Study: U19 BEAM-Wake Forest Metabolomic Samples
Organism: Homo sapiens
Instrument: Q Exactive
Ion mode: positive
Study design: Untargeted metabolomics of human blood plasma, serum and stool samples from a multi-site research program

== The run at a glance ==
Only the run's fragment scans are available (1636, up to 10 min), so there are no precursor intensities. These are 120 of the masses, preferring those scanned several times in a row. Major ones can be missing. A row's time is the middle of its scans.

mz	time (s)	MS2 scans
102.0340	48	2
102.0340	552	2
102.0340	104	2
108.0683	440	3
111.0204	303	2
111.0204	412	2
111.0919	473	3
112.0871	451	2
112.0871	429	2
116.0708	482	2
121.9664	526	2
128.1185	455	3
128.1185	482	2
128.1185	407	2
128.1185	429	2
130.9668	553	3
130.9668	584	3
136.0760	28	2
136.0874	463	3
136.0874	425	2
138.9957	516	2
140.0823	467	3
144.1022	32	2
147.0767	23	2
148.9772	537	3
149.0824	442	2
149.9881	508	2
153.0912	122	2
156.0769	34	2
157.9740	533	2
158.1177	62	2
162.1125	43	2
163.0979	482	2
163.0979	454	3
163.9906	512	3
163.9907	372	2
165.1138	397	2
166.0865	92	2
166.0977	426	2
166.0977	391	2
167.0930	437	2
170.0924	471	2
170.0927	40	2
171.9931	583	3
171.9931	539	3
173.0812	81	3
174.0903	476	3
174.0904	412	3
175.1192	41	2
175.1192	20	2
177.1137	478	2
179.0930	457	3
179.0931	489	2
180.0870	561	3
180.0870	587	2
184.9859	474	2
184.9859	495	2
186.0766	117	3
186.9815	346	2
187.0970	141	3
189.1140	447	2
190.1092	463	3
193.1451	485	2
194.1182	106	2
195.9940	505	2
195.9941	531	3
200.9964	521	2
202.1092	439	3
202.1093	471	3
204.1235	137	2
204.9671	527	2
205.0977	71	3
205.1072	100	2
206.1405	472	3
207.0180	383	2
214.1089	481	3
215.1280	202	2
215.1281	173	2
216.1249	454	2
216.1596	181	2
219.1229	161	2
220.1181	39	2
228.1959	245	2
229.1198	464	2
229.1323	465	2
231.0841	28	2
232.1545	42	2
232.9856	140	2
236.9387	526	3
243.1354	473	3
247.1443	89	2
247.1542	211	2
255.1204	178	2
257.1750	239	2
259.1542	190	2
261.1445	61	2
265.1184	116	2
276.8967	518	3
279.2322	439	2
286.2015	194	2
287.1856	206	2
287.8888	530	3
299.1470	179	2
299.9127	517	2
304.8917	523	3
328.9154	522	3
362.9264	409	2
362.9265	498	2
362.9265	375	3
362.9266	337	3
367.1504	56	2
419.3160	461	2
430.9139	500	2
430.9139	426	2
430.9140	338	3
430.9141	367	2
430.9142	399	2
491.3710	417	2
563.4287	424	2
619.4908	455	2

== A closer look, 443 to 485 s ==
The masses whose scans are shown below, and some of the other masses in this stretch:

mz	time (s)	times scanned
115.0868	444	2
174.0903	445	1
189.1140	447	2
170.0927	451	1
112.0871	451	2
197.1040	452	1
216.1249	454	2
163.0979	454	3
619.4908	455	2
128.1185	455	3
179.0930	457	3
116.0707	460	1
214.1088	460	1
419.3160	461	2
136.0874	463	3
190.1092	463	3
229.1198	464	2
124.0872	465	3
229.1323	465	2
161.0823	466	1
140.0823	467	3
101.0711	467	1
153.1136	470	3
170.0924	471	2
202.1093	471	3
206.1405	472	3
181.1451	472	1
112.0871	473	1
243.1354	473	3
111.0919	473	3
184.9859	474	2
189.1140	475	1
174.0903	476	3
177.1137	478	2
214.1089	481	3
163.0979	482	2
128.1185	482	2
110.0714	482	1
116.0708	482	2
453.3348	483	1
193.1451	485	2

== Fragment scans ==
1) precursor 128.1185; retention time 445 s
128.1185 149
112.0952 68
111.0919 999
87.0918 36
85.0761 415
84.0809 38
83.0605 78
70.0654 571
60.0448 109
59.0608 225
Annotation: Ion formula C6H14N3+; adduct and structure open.
Ranked candidates for C6H13N3 [M+H]+: 2-(2-methyl-4,5-dihydroimidazol-1-yl)ethanamine, CC1=NCCN1CCN 10%; not listed 90%
Assigned peaks: 59.0608 C2H7N2+ loss of C4H7N; 70.0654 C4H8N+ loss of C2H6N2; 83.0605 C4H7N2+ loss of C2H7N; 85.0761 C4H9N2+ loss of C2H5N; 111.0919 C6H11N2+ loss of NH3; 128.1185 C6H14N3+ (precursor)

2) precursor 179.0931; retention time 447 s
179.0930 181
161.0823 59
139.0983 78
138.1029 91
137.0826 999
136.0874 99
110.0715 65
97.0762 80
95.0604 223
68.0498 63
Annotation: Ion formula C8H11N4O+; adduct and structure open.
Assigned peaks: 68.0498 C4H6N+; 95.0604 C5H7N2+ loss of C3H4N2O; 97.0762 C5H9N2+ loss of C3H2N2O; 110.0715 C5H8N3+ loss of C3H3NO; 136.0874 C7H10N3+ loss of HNCO; 137.0826 C6H9N4+ loss of C2H2O; 161.0823 C8H9N4+ loss of H2O; 179.0930 C8H11N4O+ (precursor)

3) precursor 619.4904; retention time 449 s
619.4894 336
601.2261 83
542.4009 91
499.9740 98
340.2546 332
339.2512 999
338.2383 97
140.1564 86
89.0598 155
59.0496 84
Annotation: Ion formula C36H68NaO6+; adduct and structure open. This ion alone may not settle the call.
Assigned peaks: 59.0496 C3H7O+; 339.2512 C18H36NaO4+; 619.4894 C36H68NaO6+ (precursor)

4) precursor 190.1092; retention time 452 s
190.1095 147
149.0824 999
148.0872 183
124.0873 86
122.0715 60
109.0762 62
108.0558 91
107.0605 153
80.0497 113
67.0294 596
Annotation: Ion formula C9H12N5+; adduct and structure open.
Assigned peaks: 67.0294 C3H3N2+; 80.0497 C5H6N+; 107.0605 C6H7N2+ loss of C3H5N3; 108.0558 C5H6N3+ loss of C4H6N2; 109.0762 C6H9N2+ loss of C3H3N3; 122.0715 C6H8N3+ loss of C3H4N2; 124.0873 C6H10N3+ loss of C3H2N2; 148.0872 C8H10N3+ loss of CH2N2; 149.0824 C7H9N4+ loss of C2H3N; 190.1095 C9H12N5+ (precursor)

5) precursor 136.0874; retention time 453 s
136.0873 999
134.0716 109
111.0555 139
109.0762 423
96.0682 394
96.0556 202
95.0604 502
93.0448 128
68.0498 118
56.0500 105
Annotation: Ion formula C7H10N3+; adduct and structure open.
Assigned peaks: 56.0500 C3H6N+ loss of C4H4N2; 68.0498 C4H6N+ loss of C3H4N2; 93.0448 C5H5N2+ loss of C2H5N; 95.0604 C5H7N2+ loss of C2H3N; 96.0556 C4H6N3+ loss of C3H4; 109.0762 C6H9N2+ loss of HCN; 136.0873 C7H10N3+ (precursor)

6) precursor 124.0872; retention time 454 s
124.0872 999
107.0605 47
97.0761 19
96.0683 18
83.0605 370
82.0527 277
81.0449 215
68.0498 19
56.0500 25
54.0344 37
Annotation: Ion formula C6H10N3+; adduct and structure open.
Assigned peaks: 54.0344 C3H4N+ loss of C3H6N2; 56.0500 C3H6N+ loss of C3H4N2; 68.0498 C4H6N+ loss of C2H4N2; 81.0449 C4H5N2+ loss of C2H5N; 83.0605 C4H7N2+ loss of C2H3N; 97.0761 C5H9N2+ loss of HCN; 107.0605 C6H7N2+ loss of NH3; 124.0872 C6H10N3+ (precursor)

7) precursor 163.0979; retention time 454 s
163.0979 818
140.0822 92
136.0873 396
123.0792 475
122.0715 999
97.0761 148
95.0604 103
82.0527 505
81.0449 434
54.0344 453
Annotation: Ion formula C8H11N4+; adduct and structure open.
Assigned peaks: 54.0344 C3H4N+; 81.0449 C4H5N2+ loss of C4H6N2; 95.0604 C5H7N2+ loss of C3H4N2; 97.0761 C5H9N2+ loss of C3H2N2; 122.0715 C6H8N3+ loss of C2H3N; 123.0792 C6H9N3+•; 136.0873 C7H10N3+ loss of HCN; 163.0979 C8H11N4+ (precursor)

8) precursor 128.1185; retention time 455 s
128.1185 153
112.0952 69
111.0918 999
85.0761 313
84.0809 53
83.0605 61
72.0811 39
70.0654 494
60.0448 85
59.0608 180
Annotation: Ion formula C6H14N3+; adduct and structure open.
Ranked candidates for C6H13N3 [M+H]+: 2-(2-methyl-4,5-dihydroimidazol-1-yl)ethanamine, CC1=NCCN1CCN 10%; not listed 90%
Assigned peaks: 59.0608 C2H7N2+ loss of C4H7N; 70.0654 C4H8N+ loss of C2H6N2; 83.0605 C4H7N2+ loss of C2H7N; 84.0809 C5H10N+ loss of CH4N2; 85.0761 C4H9N2+ loss of C2H5N; 111.0918 C6H11N2+ loss of NH3; 128.1185 C6H14N3+ (precursor)

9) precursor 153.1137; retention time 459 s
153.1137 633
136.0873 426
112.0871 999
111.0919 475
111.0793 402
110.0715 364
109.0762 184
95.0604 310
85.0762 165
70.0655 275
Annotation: Ion formula C7H13N4+; adduct and structure open.
Assigned peaks: 70.0655 C4H8N+ loss of C3H5N3; 85.0762 C4H9N2+ loss of C3H4N2; 95.0604 C5H7N2+ loss of C2H6N2; 109.0762 C6H9N2+ loss of CH4N2; 110.0715 C5H8N3+ loss of C2H5N; 111.0919 C6H11N2+ loss of CH2N2; 112.0871 C5H10N3+ loss of C2H3N; 136.0873 C7H10N3+ loss of NH3; 153.1137 C7H13N4+ (precursor)

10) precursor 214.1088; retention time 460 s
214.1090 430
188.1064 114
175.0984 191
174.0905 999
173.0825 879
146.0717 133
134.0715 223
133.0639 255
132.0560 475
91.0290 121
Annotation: Ion formula C11H12N5+; adduct and structure open.
Assigned peaks: 91.0290 C5H3N2+; 132.0560 C7H6N3+ loss of C4H6N2; 133.0639 C7H7N3+•; 134.0715 C7H8N3+ loss of C4H4N2; 146.0717 C8H8N3+ loss of C3H4N2; 173.0825 C9H9N4+ loss of C2H3N; 174.0905 C9H10N4+•; 175.0984 C9H11N4+ loss of C2HN; 188.1064 C10H12N4+•; 214.1090 C11H12N5+ (precursor)

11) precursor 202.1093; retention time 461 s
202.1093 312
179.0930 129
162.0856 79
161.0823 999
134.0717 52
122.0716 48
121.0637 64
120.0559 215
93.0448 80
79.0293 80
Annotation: Ion formula C10H12N5+; adduct and structure open.
Assigned peaks: 79.0293 C4H3N2+; 93.0448 C5H5N2+; 120.0559 C6H6N3+ loss of C4H6N2; 122.0716 C6H8N3+ loss of C4H4N2; 134.0717 C7H8N3+ loss of C3H4N2; 161.0823 C8H9N4+ loss of C2H3N; 202.1093 C10H12N5+ (precursor)

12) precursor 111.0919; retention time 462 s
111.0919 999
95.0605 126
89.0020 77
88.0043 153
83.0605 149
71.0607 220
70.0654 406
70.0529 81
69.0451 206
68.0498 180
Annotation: Ion formula C6H11N2+; adduct and structure open.
Assigned peaks: 68.0498 C4H6N+ loss of C2H5N; 69.0451 C3H5N2+ loss of C3H6; 70.0654 C4H8N+ loss of C2H3N; 71.0607 C3H7N2+ loss of C3H4; 83.0605 C4H7N2+ loss of C2H4; 95.0605 C5H7N2+ loss of CH4; 111.0919 C6H11N2+ (precursor)

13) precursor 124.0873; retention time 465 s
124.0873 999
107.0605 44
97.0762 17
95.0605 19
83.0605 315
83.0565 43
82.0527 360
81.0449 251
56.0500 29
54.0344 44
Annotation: Ion formula C6H10N3+; adduct and structure open.
Assigned peaks: 54.0344 C3H4N+ loss of C3H6N2; 56.0500 C3H6N+ loss of C3H4N2; 81.0449 C4H5N2+ loss of C2H5N; 83.0605 C4H7N2+ loss of C2H3N; 95.0605 C5H7N2+ loss of CH3N; 97.0762 C5H9N2+ loss of HCN; 107.0605 C6H7N2+ loss of NH3; 124.0873 C6H10N3+ (precursor)

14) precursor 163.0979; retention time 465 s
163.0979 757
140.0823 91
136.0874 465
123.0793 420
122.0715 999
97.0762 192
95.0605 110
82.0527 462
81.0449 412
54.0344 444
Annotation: Ion formula C8H11N4+; adduct and structure open.
Assigned peaks: 54.0344 C3H4N+; 81.0449 C4H5N2+ loss of C4H6N2; 95.0605 C5H7N2+ loss of C3H4N2; 97.0762 C5H9N2+ loss of C3H2N2; 122.0715 C6H8N3+ loss of C2H3N; 123.0793 C6H9N3+•; 136.0874 C7H10N3+ loss of HCN; 163.0979 C8H11N4+ (precursor)

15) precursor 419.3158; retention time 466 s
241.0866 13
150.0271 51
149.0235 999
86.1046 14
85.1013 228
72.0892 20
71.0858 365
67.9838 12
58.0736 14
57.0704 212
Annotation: Ion C26H43O4+; neutral C26H42O4, RDBE 6; structure open.
Assigned peaks: 57.0704 C4H9+; 71.0858 C5H11+; 85.1013 C6H13+; 149.0235 C8H5O3+

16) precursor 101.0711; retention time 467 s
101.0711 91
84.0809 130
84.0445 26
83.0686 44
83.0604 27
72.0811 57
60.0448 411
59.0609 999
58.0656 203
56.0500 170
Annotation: Ion formula C4H9N2O+; adduct and structure open.
Assigned peaks: 56.0500 C3H6N+ loss of CH3NO; 58.0656 C3H8N+ loss of HNCO; 59.0609 C2H7N2+ loss of C2H2O; 60.0448 C2H6NO+ loss of C2H3N; 101.0711 C4H9N2O+ (precursor)

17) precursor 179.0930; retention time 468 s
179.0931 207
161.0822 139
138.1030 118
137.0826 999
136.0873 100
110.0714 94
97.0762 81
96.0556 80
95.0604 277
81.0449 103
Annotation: Ion formula C8H11N4O+; adduct and structure open.
Assigned peaks: 81.0449 C4H5N2+ loss of C4H6N2O; 95.0604 C5H7N2+ loss of C3H4N2O; 96.0556 C4H6N3+ loss of C4H5NO; 97.0762 C5H9N2+ loss of C3H2N2O; 110.0714 C5H8N3+ loss of C3H3NO; 136.0873 C7H10N3+ loss of HNCO; 137.0826 C6H9N4+ loss of C2H2O; 161.0822 C8H9N4+ loss of H2O; 179.0931 C8H11N4O+ (precursor)

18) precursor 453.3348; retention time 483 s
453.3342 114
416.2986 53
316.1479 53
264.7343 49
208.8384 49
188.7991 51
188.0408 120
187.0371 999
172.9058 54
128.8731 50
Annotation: C28H46NaO3+; most likely C28H46O3 as [M+Na]+. No structure assigned. This ion alone may not settle the call.
Assigned peaks: 187.0371 C9H8NaO3+; 453.3342 C28H46NaO3+ (precursor)

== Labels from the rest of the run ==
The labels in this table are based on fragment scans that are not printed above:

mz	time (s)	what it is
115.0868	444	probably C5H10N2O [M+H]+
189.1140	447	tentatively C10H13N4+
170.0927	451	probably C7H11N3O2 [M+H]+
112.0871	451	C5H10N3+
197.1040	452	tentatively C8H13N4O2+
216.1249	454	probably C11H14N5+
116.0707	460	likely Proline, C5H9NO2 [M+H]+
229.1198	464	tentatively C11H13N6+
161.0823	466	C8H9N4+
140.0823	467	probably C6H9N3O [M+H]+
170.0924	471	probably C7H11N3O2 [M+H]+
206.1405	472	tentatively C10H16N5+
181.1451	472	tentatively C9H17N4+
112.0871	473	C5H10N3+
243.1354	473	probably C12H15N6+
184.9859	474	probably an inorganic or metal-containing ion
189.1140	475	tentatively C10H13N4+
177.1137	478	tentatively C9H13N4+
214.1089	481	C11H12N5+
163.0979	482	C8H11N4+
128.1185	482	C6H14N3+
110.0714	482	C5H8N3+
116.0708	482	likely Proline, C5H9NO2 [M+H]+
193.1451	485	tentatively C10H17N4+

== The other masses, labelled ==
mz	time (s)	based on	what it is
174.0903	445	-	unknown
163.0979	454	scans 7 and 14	C8H11N4+
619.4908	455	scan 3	probably C36H68NaO6+
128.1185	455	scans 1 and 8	C6H14N3+
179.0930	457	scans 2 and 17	C8H11N4O+
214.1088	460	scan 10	C11H12N5+
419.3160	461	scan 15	C26H43O4+
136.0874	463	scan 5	C7H10N3+
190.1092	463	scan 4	C9H12N5+
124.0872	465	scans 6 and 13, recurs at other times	C6H10N3+ (perhaps background, or a peak's tail)
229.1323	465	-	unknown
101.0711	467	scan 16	C4H9N2O+
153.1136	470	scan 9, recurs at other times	C7H13N4+ (perhaps background, or a peak's tail)
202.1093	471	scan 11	C10H12N5+
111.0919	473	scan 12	C6H11N2+
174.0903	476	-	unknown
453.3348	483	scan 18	probably C28H46O3 [M+Na]+